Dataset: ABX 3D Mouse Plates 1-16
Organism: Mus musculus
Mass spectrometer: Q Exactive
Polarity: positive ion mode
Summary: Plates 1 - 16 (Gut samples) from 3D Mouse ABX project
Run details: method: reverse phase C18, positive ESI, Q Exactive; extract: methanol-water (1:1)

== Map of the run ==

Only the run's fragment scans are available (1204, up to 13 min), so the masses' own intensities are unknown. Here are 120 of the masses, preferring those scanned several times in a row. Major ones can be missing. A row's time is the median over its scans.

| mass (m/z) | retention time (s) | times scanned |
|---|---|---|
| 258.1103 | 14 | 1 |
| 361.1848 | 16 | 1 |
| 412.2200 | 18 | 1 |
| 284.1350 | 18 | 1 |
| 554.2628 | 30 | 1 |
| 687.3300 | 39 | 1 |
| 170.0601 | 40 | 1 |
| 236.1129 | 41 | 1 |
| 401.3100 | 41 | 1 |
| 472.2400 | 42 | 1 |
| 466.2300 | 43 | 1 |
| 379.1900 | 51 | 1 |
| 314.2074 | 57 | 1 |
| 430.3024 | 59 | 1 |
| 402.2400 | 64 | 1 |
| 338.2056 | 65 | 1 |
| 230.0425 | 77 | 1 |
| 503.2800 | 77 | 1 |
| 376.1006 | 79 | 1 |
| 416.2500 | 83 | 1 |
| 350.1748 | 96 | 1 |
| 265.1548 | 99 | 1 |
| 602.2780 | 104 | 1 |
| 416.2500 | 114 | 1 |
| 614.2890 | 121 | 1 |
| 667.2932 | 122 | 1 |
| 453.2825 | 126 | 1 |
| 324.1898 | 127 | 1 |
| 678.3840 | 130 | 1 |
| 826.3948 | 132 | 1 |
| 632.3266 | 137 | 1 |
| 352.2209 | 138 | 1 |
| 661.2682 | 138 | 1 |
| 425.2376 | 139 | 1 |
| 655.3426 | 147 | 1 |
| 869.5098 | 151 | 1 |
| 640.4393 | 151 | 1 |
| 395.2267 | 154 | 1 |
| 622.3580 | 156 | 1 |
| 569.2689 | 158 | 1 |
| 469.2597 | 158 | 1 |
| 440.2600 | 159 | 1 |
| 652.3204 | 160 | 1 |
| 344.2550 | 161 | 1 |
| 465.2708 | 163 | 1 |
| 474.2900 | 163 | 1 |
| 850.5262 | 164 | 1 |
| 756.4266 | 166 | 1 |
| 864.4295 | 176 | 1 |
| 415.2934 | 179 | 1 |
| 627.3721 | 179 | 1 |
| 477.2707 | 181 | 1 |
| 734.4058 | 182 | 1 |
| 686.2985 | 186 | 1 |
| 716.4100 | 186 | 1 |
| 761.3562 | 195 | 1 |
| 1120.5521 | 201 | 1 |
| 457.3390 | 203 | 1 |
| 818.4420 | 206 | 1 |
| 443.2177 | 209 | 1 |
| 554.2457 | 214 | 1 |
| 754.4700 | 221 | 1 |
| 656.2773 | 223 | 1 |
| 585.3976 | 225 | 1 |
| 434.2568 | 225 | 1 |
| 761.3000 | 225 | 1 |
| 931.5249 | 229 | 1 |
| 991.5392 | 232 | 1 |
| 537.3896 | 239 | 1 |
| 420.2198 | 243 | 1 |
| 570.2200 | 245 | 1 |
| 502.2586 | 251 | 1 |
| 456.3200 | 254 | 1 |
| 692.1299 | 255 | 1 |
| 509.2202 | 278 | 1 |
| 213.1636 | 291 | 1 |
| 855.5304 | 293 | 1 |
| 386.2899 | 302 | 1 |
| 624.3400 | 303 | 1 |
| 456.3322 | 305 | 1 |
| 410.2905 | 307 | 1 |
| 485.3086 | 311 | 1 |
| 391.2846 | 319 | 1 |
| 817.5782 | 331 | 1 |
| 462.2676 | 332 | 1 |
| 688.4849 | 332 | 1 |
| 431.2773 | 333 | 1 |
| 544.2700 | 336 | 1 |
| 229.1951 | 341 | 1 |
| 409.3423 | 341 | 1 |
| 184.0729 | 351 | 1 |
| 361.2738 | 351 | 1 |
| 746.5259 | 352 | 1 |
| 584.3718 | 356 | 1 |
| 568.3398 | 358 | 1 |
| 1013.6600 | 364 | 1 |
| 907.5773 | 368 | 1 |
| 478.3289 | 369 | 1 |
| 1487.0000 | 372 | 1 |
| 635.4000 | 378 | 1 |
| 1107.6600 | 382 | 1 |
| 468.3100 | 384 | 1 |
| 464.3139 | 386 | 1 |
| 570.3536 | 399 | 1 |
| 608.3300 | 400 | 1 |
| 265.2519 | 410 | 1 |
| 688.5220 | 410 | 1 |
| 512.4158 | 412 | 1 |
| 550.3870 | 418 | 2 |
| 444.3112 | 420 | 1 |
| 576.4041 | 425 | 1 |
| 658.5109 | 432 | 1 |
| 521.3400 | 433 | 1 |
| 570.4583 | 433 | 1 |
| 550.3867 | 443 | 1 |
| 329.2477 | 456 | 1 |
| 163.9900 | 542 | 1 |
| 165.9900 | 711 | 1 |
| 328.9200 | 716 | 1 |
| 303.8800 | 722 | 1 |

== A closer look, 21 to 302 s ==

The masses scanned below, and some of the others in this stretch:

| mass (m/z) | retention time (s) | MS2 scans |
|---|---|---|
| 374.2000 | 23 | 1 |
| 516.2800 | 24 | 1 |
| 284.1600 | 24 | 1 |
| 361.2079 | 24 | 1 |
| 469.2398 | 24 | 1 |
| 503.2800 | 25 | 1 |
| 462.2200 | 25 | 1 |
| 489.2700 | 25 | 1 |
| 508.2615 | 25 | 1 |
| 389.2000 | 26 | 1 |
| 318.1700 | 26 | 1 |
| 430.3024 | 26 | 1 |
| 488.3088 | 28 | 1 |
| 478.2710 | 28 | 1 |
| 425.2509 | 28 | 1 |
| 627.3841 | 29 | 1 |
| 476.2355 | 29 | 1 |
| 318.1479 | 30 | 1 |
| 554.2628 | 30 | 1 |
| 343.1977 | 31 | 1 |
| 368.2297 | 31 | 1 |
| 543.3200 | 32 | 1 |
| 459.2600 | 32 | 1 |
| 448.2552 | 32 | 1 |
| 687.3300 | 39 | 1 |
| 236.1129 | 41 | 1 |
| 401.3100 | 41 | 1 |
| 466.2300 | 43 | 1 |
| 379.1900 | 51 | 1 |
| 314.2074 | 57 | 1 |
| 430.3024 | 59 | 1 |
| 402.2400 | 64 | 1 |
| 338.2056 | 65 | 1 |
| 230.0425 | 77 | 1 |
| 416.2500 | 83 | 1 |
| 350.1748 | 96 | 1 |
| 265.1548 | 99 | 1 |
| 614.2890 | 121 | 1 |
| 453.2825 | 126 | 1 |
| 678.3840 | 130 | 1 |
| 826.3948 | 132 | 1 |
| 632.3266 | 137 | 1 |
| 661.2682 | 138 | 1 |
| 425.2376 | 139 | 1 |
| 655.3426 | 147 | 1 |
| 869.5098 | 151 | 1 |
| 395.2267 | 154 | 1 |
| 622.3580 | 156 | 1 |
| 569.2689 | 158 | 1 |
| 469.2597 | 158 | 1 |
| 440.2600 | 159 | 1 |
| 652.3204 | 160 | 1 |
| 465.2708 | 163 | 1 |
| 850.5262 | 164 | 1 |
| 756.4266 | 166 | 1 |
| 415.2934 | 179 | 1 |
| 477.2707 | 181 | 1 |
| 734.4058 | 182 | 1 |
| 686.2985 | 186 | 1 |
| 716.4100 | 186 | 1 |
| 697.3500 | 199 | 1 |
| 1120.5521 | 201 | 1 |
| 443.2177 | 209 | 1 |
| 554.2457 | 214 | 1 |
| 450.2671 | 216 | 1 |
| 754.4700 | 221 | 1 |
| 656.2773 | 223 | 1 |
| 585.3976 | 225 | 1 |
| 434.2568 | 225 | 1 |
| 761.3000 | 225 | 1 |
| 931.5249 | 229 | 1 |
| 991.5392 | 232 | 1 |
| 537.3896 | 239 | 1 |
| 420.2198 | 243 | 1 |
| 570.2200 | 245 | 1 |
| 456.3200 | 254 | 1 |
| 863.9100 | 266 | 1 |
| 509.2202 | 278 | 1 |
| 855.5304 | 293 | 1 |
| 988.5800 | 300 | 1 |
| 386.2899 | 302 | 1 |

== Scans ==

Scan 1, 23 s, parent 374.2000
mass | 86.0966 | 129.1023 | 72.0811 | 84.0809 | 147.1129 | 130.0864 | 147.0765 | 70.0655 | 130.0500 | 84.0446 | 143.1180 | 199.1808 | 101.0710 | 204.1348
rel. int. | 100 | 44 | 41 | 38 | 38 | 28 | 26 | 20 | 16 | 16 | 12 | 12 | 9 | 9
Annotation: By mass alone: 147.1129 C6H15N2O2+, 147.0765 C5H11N2O3+, 143.1180 C7H15N2O+, 130.0864 C6H12NO2+, 130.0500 C5H8NO3+, 101.0710 C4H9N2O+, 86.0966 C5H12N+, 84.0809 C5H10N+, 84.0446 C4H6NO+, 72.0811 C4H10N+, 70.0655 C4H8N+. Possible markers: 86.0966 (leucine or isoleucine immonium), 84.0809 (lysine or pipecolate immonium), 84.0446 (glutamate or glutamine fragment). Formula: undetermined. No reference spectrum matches.

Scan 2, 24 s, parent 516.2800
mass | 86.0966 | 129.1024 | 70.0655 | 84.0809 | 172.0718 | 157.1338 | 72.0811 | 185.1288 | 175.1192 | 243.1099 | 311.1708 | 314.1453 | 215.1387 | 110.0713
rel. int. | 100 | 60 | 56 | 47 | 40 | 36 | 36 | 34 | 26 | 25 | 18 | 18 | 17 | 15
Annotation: C21H38N7O8+; most likely C21H37N7O8 as [M+H]+. No structure assigned. This scan alone may not settle the call.
Annotated peaks:
- 314.1453: C12H20N5O5+
- 243.1099: C9H15N4O4+
- 215.1387: C10H19N2O3+
- 185.1288: C9H17N2O2+
- 175.1192: C6H15N4O2+
- 172.0718: C6H10N3O3+
- 157.1338: C8H17N2O+
- 110.0713: C5H8N3+
- 86.0966: C5H12N+
- 84.0809: C5H10N+
- 72.0811: C4H10N+
- 70.0655: C4H8N+

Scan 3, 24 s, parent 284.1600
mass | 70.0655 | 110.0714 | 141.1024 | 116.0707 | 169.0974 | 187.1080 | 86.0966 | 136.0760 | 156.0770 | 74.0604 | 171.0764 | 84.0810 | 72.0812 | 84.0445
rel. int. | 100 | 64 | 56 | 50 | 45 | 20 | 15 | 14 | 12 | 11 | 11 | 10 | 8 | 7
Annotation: [M+H]+ of C13H21N3O4; a weak lead is Pro-Ala-Pro, CC(NC(=O)C1CCCN1)C(=O)N1CCCC1C(=O)O or something close to it. Class: Polypeptides.
Annotated peaks:
- 187.1080: C8H15N2O3+
- 171.0764: C7H11N2O3+
- 169.0974: C8H13N2O2+
- 156.0770: C6H10N3O2+
- 141.1024: C7H13N2O+
- 136.0760: C8H10NO+
- 116.0707: C5H10NO2+
- 110.0714: C5H8N3+
- 86.0966: C5H12N+
- 84.0810: C5H10N+
- 84.0445: C4H6NO+
- 74.0604: C3H8NO+
- 72.0812: C4H10N+
- 70.0655: C4H8N+

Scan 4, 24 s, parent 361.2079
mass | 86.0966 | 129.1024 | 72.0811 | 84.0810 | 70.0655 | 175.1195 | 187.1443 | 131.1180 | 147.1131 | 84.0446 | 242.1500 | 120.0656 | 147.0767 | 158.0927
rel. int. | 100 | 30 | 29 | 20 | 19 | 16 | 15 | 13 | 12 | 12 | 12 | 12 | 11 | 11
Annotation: [M+H]+ of C15H28N4O6; a weak lead is Leu-Gln-Thr, CC(C)CC(N)C(=O)NC(CCC(N)=O)C(=O)NC(C(=O)O)C(C)O or something close to it.
Annotated peaks:
- 242.1500: C11H20N3O3+
- 187.1443: C9H19N2O2+
- 175.1195: C6H15N4O2+
- 158.0927: C6H12N3O2+
- 147.1131: C6H15N2O2+
- 147.0767: C5H11N2O3+
- 131.1180: C6H15N2O+
- 120.0656: C4H10NO3+
- 86.0966: C5H12N+
- 84.0810: C5H10N+
- 84.0446: C4H6NO+
- 72.0811: C4H10N+
- 70.0655: C4H8N+
Possible structures for C15H28N4O6 [M+H]+ (probability):
- 0.33 Leu-Gln-Thr, CC(C)CC(N)C(=O)NC(CCC(N)=O)C(=O)NC(C(=O)O)C(C)O
- 0.05 Leu-Thr-Gln, CC(C)CC(N)C(=O)NC(C(=O)NC(CCC(N)=O)C(=O)O)C(C)O
- 0.05 Ile-Gln-Thr, CCC(C)C(N)C(=O)NC(CCC(N)=O)C(=O)NC(C(=O)O)C(C)O
- 0.57 other

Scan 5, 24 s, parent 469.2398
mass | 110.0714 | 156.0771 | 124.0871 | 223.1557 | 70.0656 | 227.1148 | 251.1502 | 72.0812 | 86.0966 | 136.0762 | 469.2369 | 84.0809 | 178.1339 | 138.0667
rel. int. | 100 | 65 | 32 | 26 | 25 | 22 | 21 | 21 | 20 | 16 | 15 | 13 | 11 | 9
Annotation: Best ion formula, uncertain: C20H33N6O7+.
Annotated peaks:
- 469.2369: precursor
- 227.1148: C9H15N4O3+
- 223.1557: C11H19N4O+
- 178.1339: C10H16N3+
- 156.0771: C6H10N3O2+
- 138.0667: C6H8N3O+
- 136.0762: C8H10NO+
- 124.0871: C6H10N3+
- 110.0714: C5H8N3+
- 86.0966: C5H12N+
- 84.0809: C5H10N+
- 72.0812: C4H10N+
- 70.0656: C4H8N+

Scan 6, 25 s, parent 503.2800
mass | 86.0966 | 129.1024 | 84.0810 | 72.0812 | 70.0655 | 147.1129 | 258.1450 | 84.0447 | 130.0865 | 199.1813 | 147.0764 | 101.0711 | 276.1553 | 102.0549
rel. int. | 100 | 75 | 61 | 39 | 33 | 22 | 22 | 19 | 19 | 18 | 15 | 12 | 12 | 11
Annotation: By mass alone: 147.1129 C6H15N2O2+, 147.0764 C5H11N2O3+, 130.0865 C6H12NO2+, 102.0549 C4H8NO2+, 101.0711 C4H9N2O+, 86.0966 C5H12N+, 84.0810 C5H10N+, 84.0447 C4H6NO+, 72.0812 C4H10N+, 70.0655 C4H8N+. Possible markers: 86.0966 (leucine or isoleucine immonium), 84.0810 (lysine or pipecolate immonium), 84.0447 (glutamate or glutamine fragment). Formula: undetermined. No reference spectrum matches.

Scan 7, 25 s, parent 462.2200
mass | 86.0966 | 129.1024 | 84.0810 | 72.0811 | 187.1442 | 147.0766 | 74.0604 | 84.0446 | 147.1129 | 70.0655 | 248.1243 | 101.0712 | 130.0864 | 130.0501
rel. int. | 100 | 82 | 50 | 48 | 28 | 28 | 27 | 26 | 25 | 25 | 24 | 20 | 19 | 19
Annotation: C18H32N5O9+; most likely C18H31N5O9 as [M+H]+. No structure assigned.
Annotated peaks:
- 248.1243: C9H18N3O5+
- 187.1442: C9H19N2O2+
- 147.1129: C6H15N2O2+
- 147.0766: C5H11N2O3+
- 130.0864: C6H12NO2+
- 130.0501: C5H8NO3+
- 101.0712: C4H9N2O+
- 86.0966: C5H12N+
- 84.0810: C5H10N+
- 84.0446: C4H6NO+
- 74.0604: C3H8NO+
- 72.0811: C4H10N+
- 70.0655: C4H8N+

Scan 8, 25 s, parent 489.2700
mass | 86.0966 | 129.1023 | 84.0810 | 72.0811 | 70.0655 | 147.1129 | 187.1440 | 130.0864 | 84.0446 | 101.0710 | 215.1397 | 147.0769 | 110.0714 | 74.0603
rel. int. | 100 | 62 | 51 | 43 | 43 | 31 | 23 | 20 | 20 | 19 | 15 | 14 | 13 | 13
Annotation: By mass alone: 147.1129 C6H15N2O2+, 147.0769 C5H11N2O3+, 130.0864 C6H12NO2+, 110.0714 C5H8N3+, 101.0710 C4H9N2O+, 86.0966 C5H12N+, 84.0810 C5H10N+, 84.0446 C4H6NO+, 74.0603 C3H8NO+, 72.0811 C4H10N+, 70.0655 C4H8N+. Possible markers: 86.0966 (leucine or isoleucine immonium), 84.0810 (lysine or pipecolate immonium), 84.0446 (glutamate or glutamine fragment). Formula: undetermined. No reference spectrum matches.

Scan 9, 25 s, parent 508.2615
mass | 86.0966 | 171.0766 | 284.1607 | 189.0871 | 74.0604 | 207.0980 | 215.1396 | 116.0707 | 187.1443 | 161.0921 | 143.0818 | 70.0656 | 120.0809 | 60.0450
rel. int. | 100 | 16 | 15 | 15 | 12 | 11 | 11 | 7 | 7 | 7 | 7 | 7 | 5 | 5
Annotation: C20H38N5O10+; most likely C20H37N5O10 as [M+H]+. No structure assigned.
Annotated peaks:
- 284.1607: C13H22N3O4+
- 215.1396: C10H19N2O3+
- 207.0980: C7H15N2O5+
- 189.0871: C7H13N2O4+
- 187.1443: C9H19N2O2+
- 171.0766: C7H11N2O3+
- 161.0921: C6H13N2O3+
- 143.0818: C6H11N2O2+
- 120.0809: C8H10N+
- 116.0707: C5H10NO2+
- 86.0966: C5H12N+
- 74.0604: C3H8NO+
- 70.0656: C4H8N+
- 60.0450: C2H6NO+

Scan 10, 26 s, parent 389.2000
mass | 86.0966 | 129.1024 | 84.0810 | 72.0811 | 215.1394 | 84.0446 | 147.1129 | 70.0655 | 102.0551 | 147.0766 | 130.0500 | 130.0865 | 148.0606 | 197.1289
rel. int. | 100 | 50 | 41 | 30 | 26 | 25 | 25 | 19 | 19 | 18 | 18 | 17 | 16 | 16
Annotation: By mass alone: 148.0606 C5H10NO4+, 147.1129 C6H15N2O2+, 147.0766 C5H11N2O3+, 130.0865 C6H12NO2+, 130.0500 C5H8NO3+, 102.0551 C4H8NO2+, 86.0966 C5H12N+, 84.0810 C5H10N+, 84.0446 C4H6NO+, 72.0811 C4H10N+, 70.0655 C4H8N+. Possible markers: 86.0966 (leucine or isoleucine immonium), 84.0810 (lysine or pipecolate immonium), 84.0446 (glutamate or glutamine fragment). Formula: undetermined. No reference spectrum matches.

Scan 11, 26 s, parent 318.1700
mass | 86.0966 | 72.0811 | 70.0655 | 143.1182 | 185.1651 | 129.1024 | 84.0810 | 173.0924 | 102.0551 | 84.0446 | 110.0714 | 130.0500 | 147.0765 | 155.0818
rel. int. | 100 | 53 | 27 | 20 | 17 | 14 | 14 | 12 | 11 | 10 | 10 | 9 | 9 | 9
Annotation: By mass alone: 155.0818 C7H11N2O2+, 143.1182 C7H15N2O+, 130.0500 C5H8NO3+, 110.0714 C5H8N3+, 102.0551 C4H8NO2+, 86.0966 C5H12N+, 84.0810 C5H10N+, 84.0446 C4H6NO+, 72.0811 C4H10N+, 70.0655 C4H8N+. Possible markers: 86.0966 (leucine or isoleucine immonium), 70.0655 (proline immonium). Formula: undetermined. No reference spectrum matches.

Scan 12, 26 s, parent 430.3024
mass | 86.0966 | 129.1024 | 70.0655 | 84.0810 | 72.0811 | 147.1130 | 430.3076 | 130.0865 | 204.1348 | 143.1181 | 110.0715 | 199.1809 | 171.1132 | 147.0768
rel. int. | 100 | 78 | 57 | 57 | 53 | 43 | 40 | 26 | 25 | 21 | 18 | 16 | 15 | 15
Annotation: [M+H]+ of C20H39N5O5; a weak lead is CCC(C)C(N)C(=O)NC(C(=O)NC(C)C(=O)NC(CCCCN)C(=O)O)C(C)C or something close to it. Class: Polypeptides.
Annotated peaks:
- 430.3076: precursor
- 204.1348: C8H18N3O3+
- 199.1809: C11H23N2O+
- 171.1132: C8H15N2O2+
- 147.1130: C6H15N2O2+
- 147.0768: C5H11N2O3+
- 143.1181: C7H15N2O+
- 130.0865: C6H12NO2+
- 110.0715: C5H8N3+
- 86.0966: C5H12N+
- 84.0810: C5H10N+
- 72.0811: C4H10N+
- 70.0655: C4H8N+

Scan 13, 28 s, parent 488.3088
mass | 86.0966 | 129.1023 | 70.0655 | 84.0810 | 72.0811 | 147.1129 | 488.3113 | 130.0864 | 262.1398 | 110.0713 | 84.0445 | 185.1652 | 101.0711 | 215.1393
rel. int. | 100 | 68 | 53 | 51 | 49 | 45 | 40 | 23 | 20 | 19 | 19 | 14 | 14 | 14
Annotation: C22H42N5O7+; most likely C22H41N5O7 as [M+H]+. No structure assigned. Class: Polypeptides.
Annotated peaks:
- 488.3113: precursor
- 262.1398: C10H20N3O5+
- 215.1393: C10H19N2O3+
- 185.1652: C10H21N2O+
- 147.1129: C6H15N2O2+
- 130.0864: C6H12NO2+
- 110.0713: C5H8N3+
- 101.0711: C4H9N2O+
- 86.0966: C5H12N+
- 84.0810: C5H10N+
- 84.0445: C4H6NO+
- 72.0811: C4H10N+
- 70.0655: C4H8N+
Possible structures for C22H41N5O7 [M+H]+ (probability):
- 0.05 CC(C)CC(NC(=O)C(N)CCC(=O)O)C(=O)NC(C(=O)NC(CCCCN)C(=O)O)C(C)C (in silico)
- 0.03 CCC(C)C(NC(=O)C(N)CCC(=O)O)C(=O)NC(C(=O)NC(CCCCN)C(=O)O)C(C)C (in silico)
- 0.03 CC(C)CC(N)C(=O)NC(CCC(=O)O)C(=O)NC(C(=O)NC(CCCCN)C(=O)O)C(C)C (in silico)
- 0.89 other

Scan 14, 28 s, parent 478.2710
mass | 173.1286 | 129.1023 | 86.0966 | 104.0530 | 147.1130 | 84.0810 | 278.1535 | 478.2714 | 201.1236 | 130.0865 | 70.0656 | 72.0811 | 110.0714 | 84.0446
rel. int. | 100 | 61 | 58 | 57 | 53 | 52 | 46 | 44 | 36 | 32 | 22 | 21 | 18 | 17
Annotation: C20H40N5O6S+; most likely C20H39N5O6S as [M+H]+. No structure assigned. Class: Polypeptides.
Annotated peaks:
- 478.2714: precursor
- 278.1535: C11H24N3O3S+
- 201.1236: C9H17N2O3+
- 173.1286: C8H17N2O2+
- 147.1130: C6H15N2O2+
- 130.0865: C6H12NO2+
- 110.0714: C5H8N3+
- 104.0530: C4H10NS+
- 86.0966: C5H12N+
- 84.0810: C5H10N+
- 84.0446: C4H6NO+
- 72.0811: C4H10N+
- 70.0656: C4H8N+
Possible structures for C20H39N5O6S [M+H]+ (probability):
- 0.06 CCC(C)C(NC(=O)C(N)CO)C(=O)NC(CCSC)C(=O)NC(CCCCN)C(=O)O (in silico)
- 0.04 CSCCC(NC(=O)C(CC(C)C)NC(=O)C(N)CO)C(=O)NC(CCCCN)C(=O)O (in silico)
- 0.90 other

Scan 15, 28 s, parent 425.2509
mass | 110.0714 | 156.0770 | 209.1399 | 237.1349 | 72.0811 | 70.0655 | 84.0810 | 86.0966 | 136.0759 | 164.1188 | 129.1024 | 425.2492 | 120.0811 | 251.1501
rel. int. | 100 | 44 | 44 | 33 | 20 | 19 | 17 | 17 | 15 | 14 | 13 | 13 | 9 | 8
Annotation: C19H33N6O5+; most likely C19H32N6O5 as [M+H]+. No structure assigned.
Annotated peaks:
- 425.2492: precursor
- 251.1501: C12H19N4O2+
- 237.1349: C11H17N4O2+
- 209.1399: C10H17N4O+
- 164.1188: C9H14N3+
- 156.0770: C6H10N3O2+
- 136.0759: C8H10NO+
- 120.0811: C8H10N+
- 110.0714: C5H8N3+
- 86.0966: C5H12N+
- 84.0810: C5H10N+
- 72.0811: C4H10N+
- 70.0655: C4H8N+

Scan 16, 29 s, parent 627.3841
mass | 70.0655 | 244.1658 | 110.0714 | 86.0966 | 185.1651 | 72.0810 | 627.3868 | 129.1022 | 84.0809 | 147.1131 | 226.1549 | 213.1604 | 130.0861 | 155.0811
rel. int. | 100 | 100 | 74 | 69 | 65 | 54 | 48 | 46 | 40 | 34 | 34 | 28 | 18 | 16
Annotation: C28H51N8O8+; most likely C28H50N8O8 as [M+H]+. No structure assigned.
Annotated peaks:
- 627.3868: precursor
- 244.1658: C11H22N3O3+
- 226.1549: C11H20N3O2+
- 213.1604: C11H21N2O2+
- 185.1651: C10H21N2O+
- 155.0811: C7H11N2O2+
- 147.1131: C6H15N2O2+
- 130.0861: C6H12NO2+
- 110.0714: C5H8N3+
- 86.0966: C5H12N+
- 84.0809: C5H10N+
- 72.0810: C4H10N+
- 70.0655: C4H8N+

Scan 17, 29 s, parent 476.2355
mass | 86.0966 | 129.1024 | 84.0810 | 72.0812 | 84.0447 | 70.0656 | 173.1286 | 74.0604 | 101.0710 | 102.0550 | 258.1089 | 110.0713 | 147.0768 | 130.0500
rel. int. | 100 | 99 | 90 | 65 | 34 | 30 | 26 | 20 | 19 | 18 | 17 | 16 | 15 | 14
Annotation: Best ion formula, uncertain: C19H34N5O9+. Class: Polypeptides.
Annotated peaks:
- 258.1089: C10H16N3O5+
- 173.1286: C8H17N2O2+
- 147.0768: C5H11N2O3+
- 130.0500: C5H8NO3+
- 110.0713: C5H8N3+
- 102.0550: C4H8NO2+
- 101.0710: C4H9N2O+
- 86.0966: C5H12N+
- 84.0810: C5H10N+
- 84.0447: C4H6NO+
- 74.0604: C3H8NO+
- 72.0812: C4H10N+
- 70.0656: C4H8N+

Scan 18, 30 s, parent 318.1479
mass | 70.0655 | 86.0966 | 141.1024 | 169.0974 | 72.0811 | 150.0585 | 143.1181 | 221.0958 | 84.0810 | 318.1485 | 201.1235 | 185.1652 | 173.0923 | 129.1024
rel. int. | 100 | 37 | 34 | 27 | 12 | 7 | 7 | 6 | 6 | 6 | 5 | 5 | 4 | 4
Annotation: [M+H]+ of C13H23N3O4S; a weak lead is Pro-Ala-Met, CSCCC(NC(=O)C(C)NC(=O)C1CCCN1)C(=O)O or something close to it. Class: Carboxylic acids and derivatives.
Annotated peaks:
- 318.1485: precursor
- 221.0958: C8H17N2O3S+
- 201.1235: C9H17N2O3+
- 185.1652: C10H21N2O+
- 173.0923: C7H13N2O3+
- 169.0974: C8H13N2O2+
- 150.0585: C5H12NO2S+
- 143.1181: C7H15N2O+
- 141.1024: C7H13N2O+
- 86.0966: C5H12N+
- 84.0810: C5H10N+
- 72.0811: C4H10N+
- 70.0655: C4H8N+

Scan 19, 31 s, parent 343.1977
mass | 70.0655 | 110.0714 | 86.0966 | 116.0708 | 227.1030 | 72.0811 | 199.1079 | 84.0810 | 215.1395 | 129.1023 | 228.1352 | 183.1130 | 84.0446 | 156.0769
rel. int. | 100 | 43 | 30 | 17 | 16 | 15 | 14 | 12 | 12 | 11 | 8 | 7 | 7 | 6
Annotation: [M+H]+ of C15H26N4O5; a weak lead is Leu-Asn-Pro, CC(C)CC(N)C(=O)NC(CC(N)=O)C(=O)N1CCCC1C(=O)O or something close to it.
Annotated peaks:
- 228.1352: C10H18N3O3+
- 227.1030: C10H15N2O4+
- 215.1395: C10H19N2O3+
- 199.1079: C9H15N2O3+
- 183.1130: C9H15N2O2+
- 156.0769: C6H10N3O2+
- 116.0708: C5H10NO2+
- 110.0714: C5H8N3+
- 86.0966: C5H12N+
- 84.0810: C5H10N+
- 84.0446: C4H6NO+
- 72.0811: C4H10N+
- 70.0655: C4H8N+
Possible structures for C15H26N4O5 [M+H]+ (probability):
- 0.38 Leu-Asn-Pro, CC(C)CC(N)C(=O)NC(CC(N)=O)C(=O)N1CCCC1C(=O)O
- 0.07 Ile-Asn-Pro, CCC(C)C(N)C(=O)NC(CC(N)=O)C(=O)N1CCCC1C(=O)O
- 0.55 other

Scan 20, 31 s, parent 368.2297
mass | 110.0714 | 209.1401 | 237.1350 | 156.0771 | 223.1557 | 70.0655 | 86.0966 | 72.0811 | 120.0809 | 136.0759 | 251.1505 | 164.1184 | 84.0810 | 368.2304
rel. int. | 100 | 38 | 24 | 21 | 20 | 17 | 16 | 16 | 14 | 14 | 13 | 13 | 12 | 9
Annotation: C17H30N5O4+; most likely C17H29N5O4 as [M+H]+. No structure assigned.
Annotated peaks:
- 368.2304: precursor
- 251.1505: C12H19N4O2+
- 237.1350: C11H17N4O2+
- 223.1557: C11H19N4O+
- 209.1401: C10H17N4O+
- 164.1184: C9H14N3+
- 156.0771: C6H10N3O2+
- 136.0759: C8H10NO+
- 120.0809: C8H10N+
- 110.0714: C5H8N3+
- 86.0966: C5H12N+
- 84.0810: C5H10N+
- 72.0811: C4H10N+
- 70.0655: C4H8N+
Possible structures for C17H29N5O4 [M+H]+ (probability):
- 0.12 CC(C)CC(NC(=O)C(NC(=O)C(N)Cc1cnc[nH]1)C(C)C)C(=O)O
- 0.09 CCC(C)C(NC(=O)C(NC(=O)C(N)Cc1cnc[nH]1)C(C)C)C(=O)O
- 0.79 other

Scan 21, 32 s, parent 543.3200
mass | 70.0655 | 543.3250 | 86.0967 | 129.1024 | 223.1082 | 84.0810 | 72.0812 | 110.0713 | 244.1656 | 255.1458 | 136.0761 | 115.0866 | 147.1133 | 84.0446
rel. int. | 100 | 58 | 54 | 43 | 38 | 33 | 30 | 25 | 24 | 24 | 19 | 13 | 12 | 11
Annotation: By mass alone: 147.1133 C6H15N2O2+, 136.0761 C8H10NO+, 115.0866 C5H11N2O+, 110.0713 C5H8N3+, 86.0967 C5H12N+, 84.0810 C5H10N+, 84.0446 C4H6NO+, 72.0812 C4H10N+, 70.0655 C4H8N+. Possible markers: 136.0761 (tyrosine immonium), 110.0713 (histidine immonium), 86.0967 (leucine or isoleucine immonium). Formula: undetermined. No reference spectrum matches.

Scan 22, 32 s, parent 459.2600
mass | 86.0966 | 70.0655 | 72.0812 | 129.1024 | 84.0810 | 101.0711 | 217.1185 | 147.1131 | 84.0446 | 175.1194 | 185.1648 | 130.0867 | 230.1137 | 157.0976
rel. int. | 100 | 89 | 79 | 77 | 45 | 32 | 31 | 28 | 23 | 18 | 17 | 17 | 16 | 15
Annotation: Best ion formula, uncertain: C24H35N4O5+. This spectrum alone may not be enough to confirm it.
Annotated peaks:
- 230.1137: C9H16N3O4+
- 217.1185: C9H17N2O4+
- 185.1648: C10H21N2O+
- 175.1194: C6H15N4O2+
- 157.0976: C7H13N2O2+
- 147.1131: C6H15N2O2+
- 130.0867: C6H12NO2+
- 101.0711: C4H9N2O+
- 86.0966: C5H12N+
- 84.0810: C5H10N+
- 84.0446: C4H6NO+
- 72.0812: C4H10N+
- 70.0655: C4H8N+
Possible structures for C24H34N4O5 [M+H]+ (probability):
- 0.14 CC(C)C(N)C(=O)N1CCCC1C(=O)N1CCCC1C(=O)NC(Cc1ccccc1)C(=O)O (in silico)
- 0.86 other

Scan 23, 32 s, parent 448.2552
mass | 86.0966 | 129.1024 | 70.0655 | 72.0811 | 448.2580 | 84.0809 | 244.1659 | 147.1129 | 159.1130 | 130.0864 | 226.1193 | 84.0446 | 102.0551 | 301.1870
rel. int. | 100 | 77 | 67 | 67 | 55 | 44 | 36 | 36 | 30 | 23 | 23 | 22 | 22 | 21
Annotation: Best ion formula, uncertain: C22H34N5O5+. This ion alone may not settle the call.
Annotated peaks:
- 448.2580: precursor
- 301.1870: C13H25N4O4+
- 244.1659: C11H22N3O3+
- 226.1193: C10H16N3O3+
- 159.1130: C7H15N2O2+
- 147.1129: C6H15N2O2+
- 130.0864: C6H12NO2+
- 102.0551: C4H8NO2+
- 86.0966: C5H12N+
- 84.0809: C5H10N+
- 84.0446: C4H6NO+
- 72.0811: C4H10N+
- 70.0655: C4H8N+

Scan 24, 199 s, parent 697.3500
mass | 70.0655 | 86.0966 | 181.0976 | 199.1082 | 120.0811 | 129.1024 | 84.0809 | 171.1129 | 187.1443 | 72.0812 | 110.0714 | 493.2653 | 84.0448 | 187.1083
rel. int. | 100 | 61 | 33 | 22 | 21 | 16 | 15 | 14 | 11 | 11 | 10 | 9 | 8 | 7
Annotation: C28H50N8NaO11+; most likely C28H50N8O11 as [M+Na]+. No structure assigned. This ion alone may not settle the call.
Annotated peaks:
- 199.1082: C9H15N2O3+
- 187.1443: C9H19N2O2+
- 187.1083: C8H15N2O3+
- 181.0976: C9H13N2O2+
- 171.1129: C8H15N2O2+
- 120.0811: C8H10N+
- 110.0714: C5H8N3+
- 86.0966: C5H12N+
- 84.0809: C5H10N+
- 84.0448: C4H6NO+
- 72.0812: C4H10N+
- 70.0655: C4H8N+

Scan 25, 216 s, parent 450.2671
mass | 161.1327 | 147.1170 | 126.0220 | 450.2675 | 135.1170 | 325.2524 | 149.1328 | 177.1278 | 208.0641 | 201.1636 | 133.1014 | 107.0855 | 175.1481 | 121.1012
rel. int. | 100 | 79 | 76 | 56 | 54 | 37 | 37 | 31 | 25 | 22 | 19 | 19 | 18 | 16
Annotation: Composition C25H40NO4S+; not identified further. Class: Steroids and steroid derivatives.
Annotated peaks:
- 450.2675: precursor
- 325.2524: C23H33O+
- 208.0641: C7H14NO4S+
- 201.1636: C15H21+
- 177.1278: C12H17O+
- 175.1481: C13H19+
- 161.1327: C12H17+
- 149.1328: C11H17+
- 147.1170: C11H15+
- 135.1170: C10H15+
- 133.1014: C10H13+
- 126.0220: C2H8NO3S+
- 121.1012: C9H13+
- 107.0855: C8H11+

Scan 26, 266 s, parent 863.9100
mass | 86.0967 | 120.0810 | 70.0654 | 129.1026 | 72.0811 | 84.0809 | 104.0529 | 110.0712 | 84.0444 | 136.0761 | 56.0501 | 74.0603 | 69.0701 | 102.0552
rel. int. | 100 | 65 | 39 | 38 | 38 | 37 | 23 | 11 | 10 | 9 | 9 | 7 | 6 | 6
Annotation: By mass alone: 136.0761 C8H10NO+, 120.0810 C8H10N+, 110.0712 C5H8N3+, 102.0552 C4H8NO2+, 86.0967 C5H12N+, 84.0809 C5H10N+, 84.0444 C4H6NO+, 74.0603 C3H8NO+, 72.0811 C4H10N+, 70.0654 C4H8N+, 69.0701 C5H9+, 56.0501 C3H6N+. Possible markers: 120.0810 (phenylalanine immonium), 86.0967 (leucine or isoleucine immonium), 84.0809 (lysine or pipecolate immonium). Formula: undetermined. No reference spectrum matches.

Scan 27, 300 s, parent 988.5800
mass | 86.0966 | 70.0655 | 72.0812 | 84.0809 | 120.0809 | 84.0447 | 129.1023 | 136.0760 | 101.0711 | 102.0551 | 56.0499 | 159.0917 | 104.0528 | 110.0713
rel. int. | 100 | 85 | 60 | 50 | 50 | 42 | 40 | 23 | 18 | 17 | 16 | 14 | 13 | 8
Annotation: By mass alone: 159.0917 C10H11N2+, 136.0760 C8H10NO+, 120.0809 C8H10N+, 110.0713 C5H8N3+, 102.0551 C4H8NO2+, 101.0711 C4H9N2O+, 86.0966 C5H12N+, 84.0809 C5H10N+, 84.0447 C4H6NO+, 72.0812 C4H10N+, 70.0655 C4H8N+, 56.0499 C3H6N+. Possible markers: 136.0760 (tyrosine immonium), 120.0809 (phenylalanine immonium), 86.0966 (leucine or isoleucine immonium). Formula: undetermined. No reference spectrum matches.

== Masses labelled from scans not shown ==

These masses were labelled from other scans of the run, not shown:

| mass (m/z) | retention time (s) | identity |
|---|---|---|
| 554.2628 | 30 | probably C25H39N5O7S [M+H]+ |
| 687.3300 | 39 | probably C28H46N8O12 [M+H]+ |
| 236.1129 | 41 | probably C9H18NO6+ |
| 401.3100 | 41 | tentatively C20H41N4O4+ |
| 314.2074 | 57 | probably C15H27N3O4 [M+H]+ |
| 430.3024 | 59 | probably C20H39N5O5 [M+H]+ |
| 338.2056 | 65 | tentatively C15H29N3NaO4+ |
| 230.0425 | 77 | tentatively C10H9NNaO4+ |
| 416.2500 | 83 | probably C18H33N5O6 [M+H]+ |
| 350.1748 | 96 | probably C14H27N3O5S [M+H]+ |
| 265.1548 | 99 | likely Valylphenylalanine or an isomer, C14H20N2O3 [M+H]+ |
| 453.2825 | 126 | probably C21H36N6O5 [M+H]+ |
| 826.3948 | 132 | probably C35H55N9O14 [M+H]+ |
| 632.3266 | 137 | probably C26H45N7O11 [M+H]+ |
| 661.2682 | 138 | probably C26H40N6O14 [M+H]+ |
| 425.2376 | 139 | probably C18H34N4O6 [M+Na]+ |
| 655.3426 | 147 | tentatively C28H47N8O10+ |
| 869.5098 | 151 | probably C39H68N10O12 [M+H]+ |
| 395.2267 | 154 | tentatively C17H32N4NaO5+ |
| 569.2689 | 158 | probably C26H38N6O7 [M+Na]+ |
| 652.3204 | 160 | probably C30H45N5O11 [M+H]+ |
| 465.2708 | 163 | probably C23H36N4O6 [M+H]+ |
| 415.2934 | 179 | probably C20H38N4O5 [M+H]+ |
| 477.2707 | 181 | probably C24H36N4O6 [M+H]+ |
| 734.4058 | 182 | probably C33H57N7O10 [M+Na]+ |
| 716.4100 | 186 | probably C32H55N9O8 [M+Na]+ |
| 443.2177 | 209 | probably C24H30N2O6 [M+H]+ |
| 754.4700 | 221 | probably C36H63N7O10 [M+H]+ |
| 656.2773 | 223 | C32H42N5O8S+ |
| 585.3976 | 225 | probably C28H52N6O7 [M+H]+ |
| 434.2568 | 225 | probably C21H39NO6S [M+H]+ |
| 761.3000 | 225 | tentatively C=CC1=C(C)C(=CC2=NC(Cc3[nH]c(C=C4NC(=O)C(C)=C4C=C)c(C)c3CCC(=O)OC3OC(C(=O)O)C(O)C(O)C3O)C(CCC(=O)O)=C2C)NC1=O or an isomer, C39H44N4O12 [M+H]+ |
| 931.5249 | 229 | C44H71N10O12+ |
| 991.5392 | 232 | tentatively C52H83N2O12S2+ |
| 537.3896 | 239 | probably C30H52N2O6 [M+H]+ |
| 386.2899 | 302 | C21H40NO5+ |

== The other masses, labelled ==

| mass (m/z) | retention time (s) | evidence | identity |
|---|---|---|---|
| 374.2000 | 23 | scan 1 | not assigned |
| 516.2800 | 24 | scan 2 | probably C21H37N7O8 [M+H]+ |
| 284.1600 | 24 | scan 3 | tentatively Pro-Ala-Pro or an isomer, C13H21N3O4 [M+H]+ |
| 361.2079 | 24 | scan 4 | tentatively Leu-Gln-Thr or an isomer, C15H28N4O6 [M+H]+ |
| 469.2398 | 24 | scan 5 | tentatively C20H33N6O7+ |
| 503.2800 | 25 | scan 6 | not assigned |
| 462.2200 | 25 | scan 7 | probably C18H31N5O9 [M+H]+ |
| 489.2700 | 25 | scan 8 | not assigned |
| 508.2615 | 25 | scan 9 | probably C20H37N5O10 [M+H]+ |
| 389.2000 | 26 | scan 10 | not assigned |
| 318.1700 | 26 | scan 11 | not assigned |
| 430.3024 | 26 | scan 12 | tentatively CCC(C)C(N)C(=O)NC(C(=O)NC(C)C(=O)NC(CCCCN)C(=O)O)C(C)C or an isomer, C20H39N5O5 [M+H]+ |
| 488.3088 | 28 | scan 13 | probably C22H41N5O7 [M+H]+ |
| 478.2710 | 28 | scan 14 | probably C20H39N5O6S [M+H]+ |
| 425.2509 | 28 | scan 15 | probably C19H32N6O5 [M+H]+ |
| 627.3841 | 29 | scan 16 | probably C28H50N8O8 [M+H]+ |
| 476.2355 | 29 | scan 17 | tentatively C19H34N5O9+ |
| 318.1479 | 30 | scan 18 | tentatively Pro-Ala-Met or an isomer, C13H23N3O4S [M+H]+ |
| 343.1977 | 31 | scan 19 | tentatively Leu-Asn-Pro or an isomer, C15H26N4O5 [M+H]+ |
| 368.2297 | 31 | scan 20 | probably C17H29N5O4 [M+H]+ |
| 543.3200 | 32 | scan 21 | not assigned |
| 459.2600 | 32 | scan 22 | tentatively C24H35N4O5+ |
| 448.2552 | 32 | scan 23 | tentatively C22H34N5O5+ |
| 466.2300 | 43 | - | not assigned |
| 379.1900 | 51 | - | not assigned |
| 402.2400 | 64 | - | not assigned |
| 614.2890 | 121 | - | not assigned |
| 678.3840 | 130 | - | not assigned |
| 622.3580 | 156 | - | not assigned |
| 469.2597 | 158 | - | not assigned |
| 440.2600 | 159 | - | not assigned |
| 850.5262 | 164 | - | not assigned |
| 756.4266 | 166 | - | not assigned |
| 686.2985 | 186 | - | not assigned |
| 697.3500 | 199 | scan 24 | probably C28H50N8O11 [M+Na]+ |
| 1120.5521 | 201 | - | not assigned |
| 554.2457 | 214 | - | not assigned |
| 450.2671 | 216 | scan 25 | C25H40NO4S+ |
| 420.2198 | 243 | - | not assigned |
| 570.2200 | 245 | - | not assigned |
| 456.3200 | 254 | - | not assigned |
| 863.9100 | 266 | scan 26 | not assigned |
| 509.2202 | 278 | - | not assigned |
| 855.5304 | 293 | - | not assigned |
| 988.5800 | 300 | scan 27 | not assigned |